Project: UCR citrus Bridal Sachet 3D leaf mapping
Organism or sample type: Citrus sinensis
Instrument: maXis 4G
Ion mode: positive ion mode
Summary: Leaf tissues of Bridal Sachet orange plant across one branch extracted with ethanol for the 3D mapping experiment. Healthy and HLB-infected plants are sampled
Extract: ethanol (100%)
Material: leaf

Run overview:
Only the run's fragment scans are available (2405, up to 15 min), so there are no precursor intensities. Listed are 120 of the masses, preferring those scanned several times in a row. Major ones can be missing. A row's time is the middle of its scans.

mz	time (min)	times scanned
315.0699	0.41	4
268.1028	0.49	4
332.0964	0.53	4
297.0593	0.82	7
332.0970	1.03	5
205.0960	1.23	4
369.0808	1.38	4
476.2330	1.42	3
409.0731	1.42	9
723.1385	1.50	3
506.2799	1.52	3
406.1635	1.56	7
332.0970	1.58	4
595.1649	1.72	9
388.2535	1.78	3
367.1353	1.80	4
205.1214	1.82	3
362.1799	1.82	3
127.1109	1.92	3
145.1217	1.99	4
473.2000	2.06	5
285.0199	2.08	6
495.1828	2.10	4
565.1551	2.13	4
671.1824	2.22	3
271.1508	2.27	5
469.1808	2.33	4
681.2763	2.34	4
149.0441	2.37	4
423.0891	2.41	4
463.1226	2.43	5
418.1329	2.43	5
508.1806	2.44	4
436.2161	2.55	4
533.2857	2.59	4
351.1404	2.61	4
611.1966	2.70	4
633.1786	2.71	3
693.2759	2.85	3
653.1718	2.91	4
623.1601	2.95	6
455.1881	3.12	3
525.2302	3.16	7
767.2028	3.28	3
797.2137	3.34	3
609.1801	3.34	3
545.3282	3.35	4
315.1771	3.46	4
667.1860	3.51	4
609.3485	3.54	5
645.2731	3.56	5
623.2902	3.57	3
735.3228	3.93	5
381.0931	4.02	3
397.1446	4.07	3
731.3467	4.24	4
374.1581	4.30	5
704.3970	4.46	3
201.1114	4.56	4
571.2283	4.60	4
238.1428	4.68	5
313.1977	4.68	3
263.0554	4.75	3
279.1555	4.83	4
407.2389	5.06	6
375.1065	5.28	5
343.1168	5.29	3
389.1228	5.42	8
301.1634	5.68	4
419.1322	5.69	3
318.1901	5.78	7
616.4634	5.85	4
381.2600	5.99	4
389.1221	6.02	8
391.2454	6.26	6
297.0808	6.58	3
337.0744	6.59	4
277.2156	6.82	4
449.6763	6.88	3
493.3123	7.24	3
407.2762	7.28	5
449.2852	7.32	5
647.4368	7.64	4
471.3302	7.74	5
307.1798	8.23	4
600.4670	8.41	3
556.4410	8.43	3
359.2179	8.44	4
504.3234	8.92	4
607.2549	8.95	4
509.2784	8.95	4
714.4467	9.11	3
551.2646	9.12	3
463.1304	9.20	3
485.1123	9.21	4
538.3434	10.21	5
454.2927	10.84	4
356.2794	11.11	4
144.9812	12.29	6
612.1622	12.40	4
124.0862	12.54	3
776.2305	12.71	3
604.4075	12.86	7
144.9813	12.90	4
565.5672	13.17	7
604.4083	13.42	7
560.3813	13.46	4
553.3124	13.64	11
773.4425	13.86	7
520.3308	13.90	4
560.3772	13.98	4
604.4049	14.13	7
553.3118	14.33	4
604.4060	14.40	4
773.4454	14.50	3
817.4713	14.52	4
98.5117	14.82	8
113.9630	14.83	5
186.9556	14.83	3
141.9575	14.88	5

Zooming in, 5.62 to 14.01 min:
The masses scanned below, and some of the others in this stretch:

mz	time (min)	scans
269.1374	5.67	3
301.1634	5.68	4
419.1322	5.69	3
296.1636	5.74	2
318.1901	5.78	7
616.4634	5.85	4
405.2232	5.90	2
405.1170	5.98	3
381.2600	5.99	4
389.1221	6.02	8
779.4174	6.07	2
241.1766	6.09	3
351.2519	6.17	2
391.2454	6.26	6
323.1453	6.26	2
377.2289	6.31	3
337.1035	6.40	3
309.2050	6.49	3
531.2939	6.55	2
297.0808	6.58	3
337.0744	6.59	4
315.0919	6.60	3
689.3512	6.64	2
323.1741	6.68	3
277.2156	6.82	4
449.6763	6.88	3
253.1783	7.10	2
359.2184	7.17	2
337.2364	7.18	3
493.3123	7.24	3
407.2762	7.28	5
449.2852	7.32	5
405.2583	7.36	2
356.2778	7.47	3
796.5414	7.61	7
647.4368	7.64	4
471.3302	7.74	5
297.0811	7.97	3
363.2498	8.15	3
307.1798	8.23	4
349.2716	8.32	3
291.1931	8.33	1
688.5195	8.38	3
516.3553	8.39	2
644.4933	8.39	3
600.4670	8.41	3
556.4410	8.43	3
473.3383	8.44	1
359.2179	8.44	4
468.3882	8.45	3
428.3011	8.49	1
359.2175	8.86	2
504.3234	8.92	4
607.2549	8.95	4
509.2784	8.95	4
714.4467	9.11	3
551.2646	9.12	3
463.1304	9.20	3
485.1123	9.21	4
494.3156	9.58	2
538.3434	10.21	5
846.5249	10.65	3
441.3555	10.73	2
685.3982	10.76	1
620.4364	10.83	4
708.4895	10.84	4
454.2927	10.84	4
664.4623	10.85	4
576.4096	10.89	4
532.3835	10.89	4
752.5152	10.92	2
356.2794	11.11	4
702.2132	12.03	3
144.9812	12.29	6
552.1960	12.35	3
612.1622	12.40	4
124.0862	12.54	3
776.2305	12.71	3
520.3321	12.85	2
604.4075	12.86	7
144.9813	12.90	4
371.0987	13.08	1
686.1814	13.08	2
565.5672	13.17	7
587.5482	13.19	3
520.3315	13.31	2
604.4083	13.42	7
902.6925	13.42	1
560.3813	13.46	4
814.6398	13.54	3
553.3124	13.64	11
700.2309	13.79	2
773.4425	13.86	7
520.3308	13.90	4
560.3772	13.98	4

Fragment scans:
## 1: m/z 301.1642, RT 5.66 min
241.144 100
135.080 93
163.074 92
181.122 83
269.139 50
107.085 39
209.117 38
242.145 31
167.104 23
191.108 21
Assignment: Ion C15H25O6+, likely [M+H]+ of C15H24O6; structure open. Confidence 0.97.
Peak assignments: 269.139: C14H21O5+ loss of CH4O; 241.144: C13H21O4+ loss of C2H4O2; 209.117: C12H17O3+ loss of C3H8O3; 181.122: C11H17O2+ loss of C4H8O4; 163.074: C10H11O2+; 135.080: C9H11O+ loss of C6H14O5; 107.085: C8H11+ loss of C7H14O6

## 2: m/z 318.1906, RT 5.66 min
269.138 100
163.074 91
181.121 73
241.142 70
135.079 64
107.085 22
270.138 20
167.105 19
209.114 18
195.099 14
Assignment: Ion C15H28NO6+, likely [M+NH4]+ of C15H24O6; structure open. Confidence 0.96.
Peak assignments: 269.138: C14H21O5+; 241.142: C13H21O4+ loss of C2H7NO2; 209.114: C12H17O3+; 181.121: C11H17O2+ loss of C4H11NO4; 167.105: C10H15O2+ loss of C5H13NO4; 163.074: C10H11O2+; 135.079: C9H11O+; 107.085: C8H11+

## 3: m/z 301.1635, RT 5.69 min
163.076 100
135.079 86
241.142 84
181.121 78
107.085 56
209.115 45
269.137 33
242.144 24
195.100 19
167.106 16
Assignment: Ion C15H25O6+, likely [M+H]+ of C15H24O6; structure open. Confidence 0.97.
Peak assignments: 269.137: C14H21O5+ loss of CH4O; 241.142: C13H21O4+ loss of C2H4O2; 209.115: C12H17O3+ loss of C3H8O3; 195.100: C11H15O3+ loss of C4H10O3; 181.121: C11H17O2+ loss of C4H8O4; 167.106: C10H15O2+ loss of C5H10O4; 163.076: C10H11O2+; 135.079: C9H11O+ loss of C6H14O5; 107.085: C8H11+ loss of C7H14O6

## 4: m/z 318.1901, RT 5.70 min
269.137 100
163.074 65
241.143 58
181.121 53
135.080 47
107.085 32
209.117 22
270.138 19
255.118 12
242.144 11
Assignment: Ion C15H28NO6+, likely [M+NH4]+ of C15H24O6; structure open. Confidence 0.96.
Peak assignments: 269.137: C14H21O5+; 241.143: C13H21O4+ loss of C2H7NO2; 209.117: C12H17O3+; 181.121: C11H17O2+ loss of C4H11NO4; 163.074: C10H11O2+; 135.080: C9H11O+; 107.085: C8H11+

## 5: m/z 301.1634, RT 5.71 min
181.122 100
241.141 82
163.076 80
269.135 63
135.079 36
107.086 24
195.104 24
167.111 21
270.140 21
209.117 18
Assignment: Ion C15H25O6+, likely [M+H]+ of C15H24O6; structure open. Confidence 0.95.
Peak assignments: 269.135: C14H21O5+ loss of CH4O; 241.141: C13H21O4+ loss of C2H4O2; 209.117: C12H17O3+ loss of C3H8O3; 181.122: C11H17O2+ loss of C4H8O4; 135.079: C9H11O+ loss of C6H14O5; 107.086: C8H11+ loss of C7H14O6

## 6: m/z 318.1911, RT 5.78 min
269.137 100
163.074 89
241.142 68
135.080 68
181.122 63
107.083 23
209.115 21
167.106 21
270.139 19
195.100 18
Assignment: Ion C15H28NO6+, likely [M+NH4]+ of C15H24O6; structure open. Confidence 0.95.
Peak assignments: 269.137: C14H21O5+; 241.142: C13H21O4+ loss of C2H7NO2; 209.115: C12H17O3+; 181.122: C11H17O2+ loss of C4H11NO4; 167.106: C10H15O2+ loss of C5H13NO4; 163.074: C10H11O2+; 135.080: C9H11O+

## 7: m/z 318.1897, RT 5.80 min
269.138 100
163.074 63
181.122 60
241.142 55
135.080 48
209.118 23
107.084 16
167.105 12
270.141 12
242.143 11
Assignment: Ion C15H28NO6+, likely [M+NH4]+ of C15H24O6; structure open. Confidence 0.96.
Peak assignments: 269.138: C14H21O5+; 241.142: C13H21O4+ loss of C2H7NO2; 209.118: C12H17O3+; 181.122: C11H17O2+ loss of C4H11NO4; 167.105: C10H15O2+ loss of C5H13NO4; 163.074: C10H11O2+; 135.080: C9H11O+

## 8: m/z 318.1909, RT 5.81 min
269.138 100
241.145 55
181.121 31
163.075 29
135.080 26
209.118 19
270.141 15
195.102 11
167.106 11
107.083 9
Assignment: Ion C15H28NO6+, likely [M+NH4]+ of C15H24O6; structure open. Confidence 0.95.
Peak assignments: 269.138: C14H21O5+; 241.145: C13H21O4+ loss of C2H7NO2; 209.118: C12H17O3+; 181.121: C11H17O2+ loss of C4H11NO4; 167.106: C10H15O2+ loss of C5H13NO4; 163.075: C10H11O2+; 135.080: C9H11O+

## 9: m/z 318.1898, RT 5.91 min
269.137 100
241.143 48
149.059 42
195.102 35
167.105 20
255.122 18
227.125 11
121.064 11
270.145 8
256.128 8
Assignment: Ion C15H28NO6+, likely [M+NH4]+ of C15H24O6; structure open. Confidence 0.98. Class: Carboxylic acids and derivatives.
Peak assignments: 269.137: C14H21O5+; 255.122: C13H19O5+; 241.143: C13H21O4+ loss of C2H7NO2; 227.125: C12H19O4+ loss of C3H9NO2; 167.105: C10H15O2+ loss of C5H13NO4; 149.059: C9H9O2+; 121.064: C8H9O+

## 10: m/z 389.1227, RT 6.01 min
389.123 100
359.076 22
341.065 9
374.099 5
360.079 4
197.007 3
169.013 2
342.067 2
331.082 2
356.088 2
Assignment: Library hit: 5-Demethylnobiletin; C20H20O8; [M+H]+; COc1ccc(-c2cc(=O)c3c(O)c(OC)c(OC)c(OC)c3o2)cc1OC. A positional isomer or stereoisomer could give the same spectrum. Compound class: Phenylpropanoids and polyketides > Flavonoids.
Peak assignments: 389.123: C20H21O8+ (precursor); 359.076: C18H15O8+ loss of C2H6; 341.065: C18H13O7+; 331.082: C17H15O7+ loss of C3H6O; 197.007: C8H5O6+ loss of C12H16O2; 169.013: C7H5O5+

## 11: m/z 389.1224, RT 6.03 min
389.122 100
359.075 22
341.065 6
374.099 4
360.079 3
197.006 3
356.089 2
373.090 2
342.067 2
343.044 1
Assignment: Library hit: 5-Demethylnobiletin; C20H20O8; [M+H]+; COc1ccc(-c2cc(=O)c3c(O)c(OC)c(OC)c(OC)c3o2)cc1OC. Stereochemistry is not determined. Compound class: Flavonoids.
Peak assignments: 389.122: C20H21O8+ (precursor); 373.090: C19H17O8+ loss of CH4; 359.075: C18H15O8+ loss of C2H6; 341.065: C18H13O7+; 197.006: C8H5O6+ loss of C12H16O2

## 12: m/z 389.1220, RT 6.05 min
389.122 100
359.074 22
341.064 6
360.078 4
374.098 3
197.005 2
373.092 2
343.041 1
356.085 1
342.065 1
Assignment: C20H20O8, seen as [M+H]+. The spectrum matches 5-Demethylnobiletin, COc1ccc(-c2cc(=O)c3c(O)c(OC)c(OC)c(OC)c3o2)cc1OC (MSI level 2). Compound class: Flavonoids.
Peak assignments: 389.122: C20H21O8+ (precursor); 373.092: C19H17O8+ loss of CH4; 359.074: C18H15O8+ loss of C2H6; 341.064: C18H13O7+; 197.005: C8H5O6+ loss of C12H16O2

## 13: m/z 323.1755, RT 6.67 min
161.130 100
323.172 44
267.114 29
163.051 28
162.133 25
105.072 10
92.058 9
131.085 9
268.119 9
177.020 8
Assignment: Ion C20H23N2O2+, likely [M+H]+ of C20H22N2O2; structure open. Confidence 0.91.
Peak assignments: 267.114: C16H15N2O2+ loss of C4H8; 163.051: C8H7N2O2+ loss of C12H16; 161.130: C12H17+ loss of C8H6N2O2; 131.085: C10H11+ loss of C10H12N2O2
Candidates for C20H22N2O2 [M+H]+, with the chance of each: 4-[2-(4-tert-butylphenyl)ethoxy]-1H-quinazolin-2-one, CC(C)(C)c1ccc(CCOc2nc(=O)[nH]c3ccccc23)cc1, p=0.10; CC(C)(C)c1ccc(CCOc2ncnc3cc(O)ccc23)cc1 (in silico), p=0.05; CC(C)(C)c1ccc(CCn2c(=O)[nH]c3ccccc3c2=O)cc1 (in silico), p=0.03; something else, p=0.82

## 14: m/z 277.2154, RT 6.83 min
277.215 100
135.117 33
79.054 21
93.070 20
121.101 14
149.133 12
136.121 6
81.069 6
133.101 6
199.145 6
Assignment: Composition C18H29O2+; not identified further. Confidence 0.99.
Peak assignments: 277.215: C18H29O2+ (precursor); 149.133: C11H17+ loss of C7H12O2; 135.117: C10H15+ loss of C8H14O2; 133.101: C10H13+ loss of C8H16O2; 121.101: C9H13+ loss of C9H16O2; 93.070: C7H9+ loss of C11H20O2; 81.069: C6H9+ loss of C12H20O2; 79.054: C6H7+ loss of C12H22O2

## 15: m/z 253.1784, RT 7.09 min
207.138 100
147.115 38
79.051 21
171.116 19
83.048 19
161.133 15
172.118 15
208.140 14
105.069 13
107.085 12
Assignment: Composition C15H25O3+; not identified further. Confidence 1.00.
Peak assignments: 207.138: C13H19O2+ loss of C2H6O; 171.116: C13H15+; 161.133: C12H17+ loss of C3H8O3; 147.115: C11H15+ loss of C4H10O3; 107.085: C8H11+ loss of C7H14O3; 105.069: C8H9+ loss of C7H16O3; 83.048: C5H7O+ loss of C10H18O2

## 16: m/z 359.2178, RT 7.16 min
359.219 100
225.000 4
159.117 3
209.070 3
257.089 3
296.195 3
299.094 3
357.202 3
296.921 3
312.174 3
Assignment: Tentative composition C20H32NaO4+. This scan alone may not settle the call.

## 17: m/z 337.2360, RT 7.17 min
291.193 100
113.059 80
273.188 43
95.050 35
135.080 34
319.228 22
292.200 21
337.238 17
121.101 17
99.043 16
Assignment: Composition C20H33O4+; not identified further. Confidence 0.96.
Peak assignments: 337.238: C20H33O4+ (precursor); 319.228: C20H31O3+ loss of H2O; 291.193: C18H27O3+ loss of C2H6O; 135.080: C9H11O+; 121.101: C9H13+; 113.059: C6H9O2+; 99.043: C5H7O2+; 95.050: C6H7O+

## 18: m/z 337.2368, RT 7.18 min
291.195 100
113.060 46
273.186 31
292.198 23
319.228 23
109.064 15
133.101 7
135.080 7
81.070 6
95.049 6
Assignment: Composition C20H33O4+; not identified further. Confidence 0.96.
Peak assignments: 319.228: C20H31O3+ loss of H2O; 291.195: C18H27O3+ loss of C2H6O; 273.186: C18H25O2+; 135.080: C9H11O+; 133.101: C10H13+; 113.060: C6H9O2+; 109.064: C7H9O+; 95.049: C6H7O+; 81.070: C6H9+

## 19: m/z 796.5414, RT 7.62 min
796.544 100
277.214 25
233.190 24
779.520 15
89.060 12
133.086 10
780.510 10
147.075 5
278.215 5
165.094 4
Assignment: Composition C40H78NO14+; not identified further. Confidence 0.96.
Peak assignments: 796.544: C40H78NO14+ (precursor); 780.510: C39H74NO14+ loss of CH4; 277.214: C18H29O2+; 233.190: C16H25O+; 133.086: C6H13O3+; 89.060: C4H9O2+

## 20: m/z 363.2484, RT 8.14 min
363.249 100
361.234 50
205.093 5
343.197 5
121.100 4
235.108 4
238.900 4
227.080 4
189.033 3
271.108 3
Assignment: Tentative composition C20H36NaO4+. This scan alone may not settle the call.

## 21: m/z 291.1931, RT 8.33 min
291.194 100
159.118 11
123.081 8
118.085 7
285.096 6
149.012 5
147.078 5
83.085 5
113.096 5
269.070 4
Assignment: Tentative composition C18H27O3+. Possibly formed in the source.

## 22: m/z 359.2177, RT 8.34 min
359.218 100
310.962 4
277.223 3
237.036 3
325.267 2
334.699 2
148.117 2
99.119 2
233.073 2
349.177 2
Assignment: Tentative composition C20H32NaO4+. This scan alone may not settle the call.

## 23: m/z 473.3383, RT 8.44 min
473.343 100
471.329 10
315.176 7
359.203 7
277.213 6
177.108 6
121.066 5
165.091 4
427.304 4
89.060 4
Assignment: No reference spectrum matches. Formula: undetermined. Low-mass fragments fit 89.060 C4H9O2+.

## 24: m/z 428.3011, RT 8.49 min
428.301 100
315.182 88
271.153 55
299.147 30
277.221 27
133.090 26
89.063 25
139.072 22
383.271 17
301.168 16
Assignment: Composition C23H42NO6+; not identified further. This scan alone may not settle the call.

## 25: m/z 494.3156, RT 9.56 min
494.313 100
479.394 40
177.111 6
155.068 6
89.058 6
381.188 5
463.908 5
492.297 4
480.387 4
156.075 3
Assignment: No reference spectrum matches. Formula: undetermined. Low-mass fragments fit 89.058 C4H9O2+.

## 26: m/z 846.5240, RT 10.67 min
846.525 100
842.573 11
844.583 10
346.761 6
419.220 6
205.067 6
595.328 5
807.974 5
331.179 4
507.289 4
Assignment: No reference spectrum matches. Formula: undetermined.

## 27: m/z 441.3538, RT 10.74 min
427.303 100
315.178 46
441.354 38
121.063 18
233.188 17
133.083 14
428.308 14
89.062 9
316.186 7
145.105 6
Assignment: Composition C24H50NaO5+; not identified further. Another ion of the same compound would help confirm this. Some main peaks are unassigned, so the spectrum may be mixed.

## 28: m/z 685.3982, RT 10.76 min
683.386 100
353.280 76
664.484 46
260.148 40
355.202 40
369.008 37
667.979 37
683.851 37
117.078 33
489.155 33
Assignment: Composition C34H62KO11+; not identified further. Another ion of the same compound would help confirm this.

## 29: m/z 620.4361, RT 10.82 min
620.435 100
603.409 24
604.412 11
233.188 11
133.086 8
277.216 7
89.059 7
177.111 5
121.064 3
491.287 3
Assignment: Tentatively Igepal CA, CC(C)(C)CC(C)(C)c1ccc(OCCOCCOCCOCCOCCOCCOCCOCCOCCO)cc1 (C32H58O10, [M+NH4]+). Confidence 0.59. Class: Benzene and substituted derivatives.
Peak assignments: 620.435: C32H62NO10+ (precursor); 603.409: C32H59O10+ loss of NH3; 491.287: C24H43O10+ loss of C8H19N; 277.216: C18H29O2+; 233.188: C16H25O+; 177.111: C8H17O4+; 133.086: C6H13O3+; 121.064: C8H9O+; 89.059: C4H9O2+
Candidates for C32H58O10 [M+NH4]+, with the chance of each: Igepal CA, CC(C)(C)CC(C)(C)c1ccc(OCCOCCOCCOCCOCCOCCOCCOCCOCCO)cc1, p=0.59; CCCCCCCCc1ccc(OCCOCCOCCOCCOCCOCCOCCOCCOCCO)cc1, p=0.13; something else, p=0.28

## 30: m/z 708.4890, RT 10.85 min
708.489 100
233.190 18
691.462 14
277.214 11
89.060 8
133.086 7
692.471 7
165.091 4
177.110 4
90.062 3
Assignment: [M+NH4]+ of C36H66O12; a weak lead is Octoxynol-11, CC(C)(C)CC(C)(C)c1ccc(OCCOCCOCCOCCOCCOCCOCCOCCOCCOCCOCCO)cc1 or something close to it. Confidence 0.51.
Peak assignments: 708.489: C36H70NO12+ (precursor); 691.462: C36H67O12+ loss of NH3; 277.214: C18H29O2+; 233.190: C16H25O+; 177.110: C8H17O4+; 165.091: C10H13O2+; 133.086: C6H13O3+; 89.060: C4H9O2+
Candidates for C36H66O12 [M+NH4]+, with the chance of each: Octoxynol-11, CC(C)(C)CC(C)(C)c1ccc(OCCOCCOCCOCCOCCOCCOCCOCCOCCOCCOCCO)cc1, p=0.21; CCCCCCCCc1ccc(OCCOCCOCCOCCOCCOCCOCCOCCOCCOCCOCCO)cc1, p=0.14; something else, p=0.65

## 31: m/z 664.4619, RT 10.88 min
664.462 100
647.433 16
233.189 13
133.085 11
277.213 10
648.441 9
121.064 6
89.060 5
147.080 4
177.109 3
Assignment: Tentatively Oxtoxynol-10, CC(C)(C)CC(C)(C)c1ccc(OCCOCCOCCOCCOCCOCCOCCOCCOCCOCCO)cc1 (C34H62O11, [M+NH4]+). Confidence 0.59.
Peak assignments: 664.462: C34H66NO11+ (precursor); 647.433: C34H63O11+ loss of NH3; 277.213: C18H29O2+; 233.189: C16H25O+; 147.080: C10H11O+; 133.085: C6H13O3+; 121.064: C8H9O+; 89.060: C4H9O2+
Candidates for C34H62O11 [M+NH4]+, with the chance of each: Oxtoxynol-10, CC(C)(C)CC(C)(C)c1ccc(OCCOCCOCCOCCOCCOCCOCCOCCOCCOCCO)cc1, p=0.59; CCCCCCCCc1ccc(OCCOCCOCCOCCOCCOCCOCCOCCOCCOCCO)cc1, p=0.10; CCCCCC(C)(C)c1ccc(OCCOCCOCCOCCOCCOCCOCCOCCOCCOCCO)cc1, p=0.04; something else, p=0.27

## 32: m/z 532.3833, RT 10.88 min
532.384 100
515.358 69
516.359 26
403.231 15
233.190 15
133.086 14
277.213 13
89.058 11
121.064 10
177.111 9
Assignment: Likely CC(C)(C)CC(C)(C)c1ccc(OCCOCCOCCOCCOCCOCCOCCO)cc1 (C28H50O8, [M+NH4]+). Confidence 0.76.
Peak assignments: 532.384: C28H54NO8+ (precursor); 515.358: C28H51O8+ loss of NH3; 403.231: C20H35O8+ loss of C8H19N; 277.213: C18H29O2+; 233.190: C16H25O+; 121.064: C8H9O+
Candidates for C28H50O8 [M+NH4]+, with the chance of each: CC(C)(C)CC(C)(C)c1ccc(OCCOCCOCCOCCOCCOCCOCCO)cc1, p=0.76; CCCCCC(C)(C)c1ccc(OCCOCCOCCOCCOCCOCCOCCO)cc1, p=0.04; something else, p=0.20

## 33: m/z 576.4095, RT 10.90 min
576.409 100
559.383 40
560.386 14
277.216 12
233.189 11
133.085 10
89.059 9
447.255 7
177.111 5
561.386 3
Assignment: Likely Anapoe-X-114, CC(C)(C)CC(C)(C)c1ccc(OCCOCCOCCOCCOCCOCCOCCOCCO)cc1 (C30H54O9, [M+NH4]+). Confidence 0.74. Class: Benzene and substituted derivatives.
Peak assignments: 576.409: C30H58NO9+ (precursor); 559.383: C30H55O9+ loss of NH3; 447.255: C22H39O9+ loss of C8H19N; 277.216: C18H29O2+; 233.189: C16H25O+; 177.111: C8H17O4+; 133.085: C6H13O3+; 89.059: C4H9O2+
Candidates for C30H54O9 [M+NH4]+, with the chance of each: Anapoe-X-114, CC(C)(C)CC(C)(C)c1ccc(OCCOCCOCCOCCOCCOCCOCCOCCO)cc1, p=0.74; CCCCCCCCc1ccc(OCCOCCOCCOCCOCCOCCOCCOCCO)cc1, p=0.04; something else, p=0.22

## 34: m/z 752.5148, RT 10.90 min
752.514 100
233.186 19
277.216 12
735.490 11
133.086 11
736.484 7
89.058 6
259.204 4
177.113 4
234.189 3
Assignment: Tentative composition C38H74NO13+. Confidence 0.68.
Peak assignments: 752.514: C38H74NO13+ (precursor); 736.484: C37H70NO13+ loss of CH4; 735.490: C38H71O13+ loss of NH3; 277.216: C18H29O2+; 259.204: C18H27O+; 177.113: C8H17O4+; 133.086: C6H13O3+
Candidates for C38H70O13 [M+NH4]+, with the chance of each: CC(C)(C)CC(C)(C)c1ccc(OCCOCCOCCOCCOCCOCCOCCOCCOCCOCCOCCOCCO)cc1, p=0.14; CCCCCCCCc1ccc(OCCOCCOCCOCCOCCOCCOCCOCCOCCOCCOCCOCCO)cc1, p=0.11; something else, p=0.75

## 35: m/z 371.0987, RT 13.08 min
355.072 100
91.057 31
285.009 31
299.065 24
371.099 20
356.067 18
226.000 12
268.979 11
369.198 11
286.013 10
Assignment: Likely siloxane background ion. Confidence 0.95.

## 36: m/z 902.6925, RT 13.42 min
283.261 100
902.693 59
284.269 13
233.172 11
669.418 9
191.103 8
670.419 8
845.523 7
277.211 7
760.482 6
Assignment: Tentative composition C50H96NO12+. Confidence 0.58.
Peak assignments: 902.693: C50H96NO12+ (precursor); 283.261: C18H35O2+

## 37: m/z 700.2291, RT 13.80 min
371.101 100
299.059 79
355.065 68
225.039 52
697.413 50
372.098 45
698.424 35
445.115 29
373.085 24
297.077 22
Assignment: Likely siloxane background ion. This scan alone may not settle the call. Confidence 0.93.

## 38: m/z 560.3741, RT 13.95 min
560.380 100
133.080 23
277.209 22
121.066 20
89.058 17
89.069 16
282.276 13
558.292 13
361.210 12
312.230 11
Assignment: Tentative composition C29H54NO9+. This spectrum alone may not be enough to confirm it.

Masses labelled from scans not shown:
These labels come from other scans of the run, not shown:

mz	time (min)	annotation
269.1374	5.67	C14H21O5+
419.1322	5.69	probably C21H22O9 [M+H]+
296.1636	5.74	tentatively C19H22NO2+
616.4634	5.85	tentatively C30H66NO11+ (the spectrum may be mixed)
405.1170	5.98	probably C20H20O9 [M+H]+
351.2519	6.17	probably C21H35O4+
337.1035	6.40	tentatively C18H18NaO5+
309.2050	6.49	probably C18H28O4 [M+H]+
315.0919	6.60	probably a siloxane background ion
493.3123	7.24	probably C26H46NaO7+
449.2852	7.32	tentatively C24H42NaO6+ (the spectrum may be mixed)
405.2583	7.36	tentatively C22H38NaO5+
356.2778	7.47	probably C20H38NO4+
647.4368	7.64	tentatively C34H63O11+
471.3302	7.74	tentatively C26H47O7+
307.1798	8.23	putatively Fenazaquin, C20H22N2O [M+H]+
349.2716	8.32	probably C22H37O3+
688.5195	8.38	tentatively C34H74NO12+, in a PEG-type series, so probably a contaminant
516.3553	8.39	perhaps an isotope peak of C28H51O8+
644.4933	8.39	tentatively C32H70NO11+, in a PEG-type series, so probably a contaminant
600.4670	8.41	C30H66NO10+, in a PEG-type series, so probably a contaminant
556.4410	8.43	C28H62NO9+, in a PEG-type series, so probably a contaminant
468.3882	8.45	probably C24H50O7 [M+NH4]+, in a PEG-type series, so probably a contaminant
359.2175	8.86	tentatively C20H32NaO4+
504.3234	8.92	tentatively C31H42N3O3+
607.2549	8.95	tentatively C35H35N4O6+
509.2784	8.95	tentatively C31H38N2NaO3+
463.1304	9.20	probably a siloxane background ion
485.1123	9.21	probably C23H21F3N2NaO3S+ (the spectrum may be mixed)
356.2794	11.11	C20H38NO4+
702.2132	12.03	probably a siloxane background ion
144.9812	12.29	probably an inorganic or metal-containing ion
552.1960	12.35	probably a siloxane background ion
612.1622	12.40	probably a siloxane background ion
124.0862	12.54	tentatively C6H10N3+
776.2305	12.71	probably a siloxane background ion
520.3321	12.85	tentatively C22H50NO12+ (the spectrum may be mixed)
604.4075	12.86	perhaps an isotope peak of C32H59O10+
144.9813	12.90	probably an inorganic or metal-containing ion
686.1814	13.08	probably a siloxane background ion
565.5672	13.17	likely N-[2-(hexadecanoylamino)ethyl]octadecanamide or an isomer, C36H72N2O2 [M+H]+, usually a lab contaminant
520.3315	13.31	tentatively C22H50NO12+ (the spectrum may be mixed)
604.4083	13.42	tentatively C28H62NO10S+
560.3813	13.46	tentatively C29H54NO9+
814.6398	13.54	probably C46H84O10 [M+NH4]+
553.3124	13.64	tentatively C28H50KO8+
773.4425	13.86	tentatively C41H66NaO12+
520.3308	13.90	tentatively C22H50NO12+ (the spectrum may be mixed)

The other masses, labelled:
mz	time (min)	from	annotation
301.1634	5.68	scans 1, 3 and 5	probably C15H24O6 [M+H]+
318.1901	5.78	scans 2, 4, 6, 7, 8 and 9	probably C15H24O6 [M+NH4]+
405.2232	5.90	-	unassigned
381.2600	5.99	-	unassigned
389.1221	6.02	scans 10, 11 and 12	putatively 5-Demethylnobiletin, C20H20O8 [M+H]+
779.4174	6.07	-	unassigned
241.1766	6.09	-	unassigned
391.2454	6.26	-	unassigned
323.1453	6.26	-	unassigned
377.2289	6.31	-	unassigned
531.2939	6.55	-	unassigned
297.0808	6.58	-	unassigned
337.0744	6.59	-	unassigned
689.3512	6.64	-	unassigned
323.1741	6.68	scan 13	probably C20H22N2O2 [M+H]+
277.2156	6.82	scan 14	C18H29O2+
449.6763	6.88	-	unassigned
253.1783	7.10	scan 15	C15H25O3+
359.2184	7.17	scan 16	tentatively C20H32NaO4+
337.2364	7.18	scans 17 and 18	C20H33O4+
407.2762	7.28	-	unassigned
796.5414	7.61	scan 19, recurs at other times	C40H78NO14+ (perhaps background, or a peak's tail)
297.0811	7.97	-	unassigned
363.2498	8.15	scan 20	tentatively C20H36NaO4+
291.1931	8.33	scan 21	tentatively C18H27O3+
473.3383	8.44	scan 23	unassigned
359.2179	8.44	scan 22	tentatively C20H32NaO4+
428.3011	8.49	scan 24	probably C23H42NO6+
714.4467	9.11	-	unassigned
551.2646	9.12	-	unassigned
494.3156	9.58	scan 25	unassigned
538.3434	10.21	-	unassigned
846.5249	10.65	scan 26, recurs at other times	unassigned (perhaps background, or a peak's tail)
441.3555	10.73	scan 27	probably C24H50NaO5+ (the spectrum may be mixed)
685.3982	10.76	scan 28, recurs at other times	probably C34H62KO11+ (perhaps background, or a peak's tail)
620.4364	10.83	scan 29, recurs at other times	tentatively Igepal CA, C32H58O10 [M+NH4]+, usually a lab contaminant (perhaps background, or a peak's tail)
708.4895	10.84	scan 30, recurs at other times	tentatively Octoxynol-11 or an isomer, C36H66O12 [M+NH4]+, usually a lab contaminant (perhaps background, or a peak's tail)
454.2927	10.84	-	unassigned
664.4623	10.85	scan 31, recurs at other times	tentatively Oxtoxynol-10, C34H62O11 [M+NH4]+, usually a lab contaminant (perhaps background, or a peak's tail)
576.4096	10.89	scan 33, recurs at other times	likely Anapoe-X-114, C30H54O9 [M+NH4]+, usually a lab contaminant (perhaps background, or a peak's tail)
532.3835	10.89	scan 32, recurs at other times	likely CC(C)(C)CC(C)(C)c1ccc(OCCOCCOCCOCCOCCOCCOCCO)cc1, C28H50O8 [M+NH4]+, usually a lab contaminant (perhaps background, or a peak's tail)
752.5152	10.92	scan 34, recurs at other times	tentatively C38H74NO13+ (perhaps background, or a peak's tail)
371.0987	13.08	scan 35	probably a siloxane background ion
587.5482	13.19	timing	probably [M+Na]+ of the molecule that gives 565.5672 (likely N-[2-(hexadecanoylamino)ethyl]octadecanamide or an isomer), usually a lab contaminant
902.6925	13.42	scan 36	tentatively C50H96NO12+
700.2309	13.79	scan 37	probably a siloxane background ion
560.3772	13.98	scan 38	tentatively C29H54NO9+

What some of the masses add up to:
- At 13.17 min, 2 masses probably come from one molecule, likely N-[2-(hexadecanoylamino)ethyl]octadecanamide or an isomer (C36H72N2O2), usually a lab contaminant: 565.5672 [M+H]+ and 587.5482 [M+Na]+.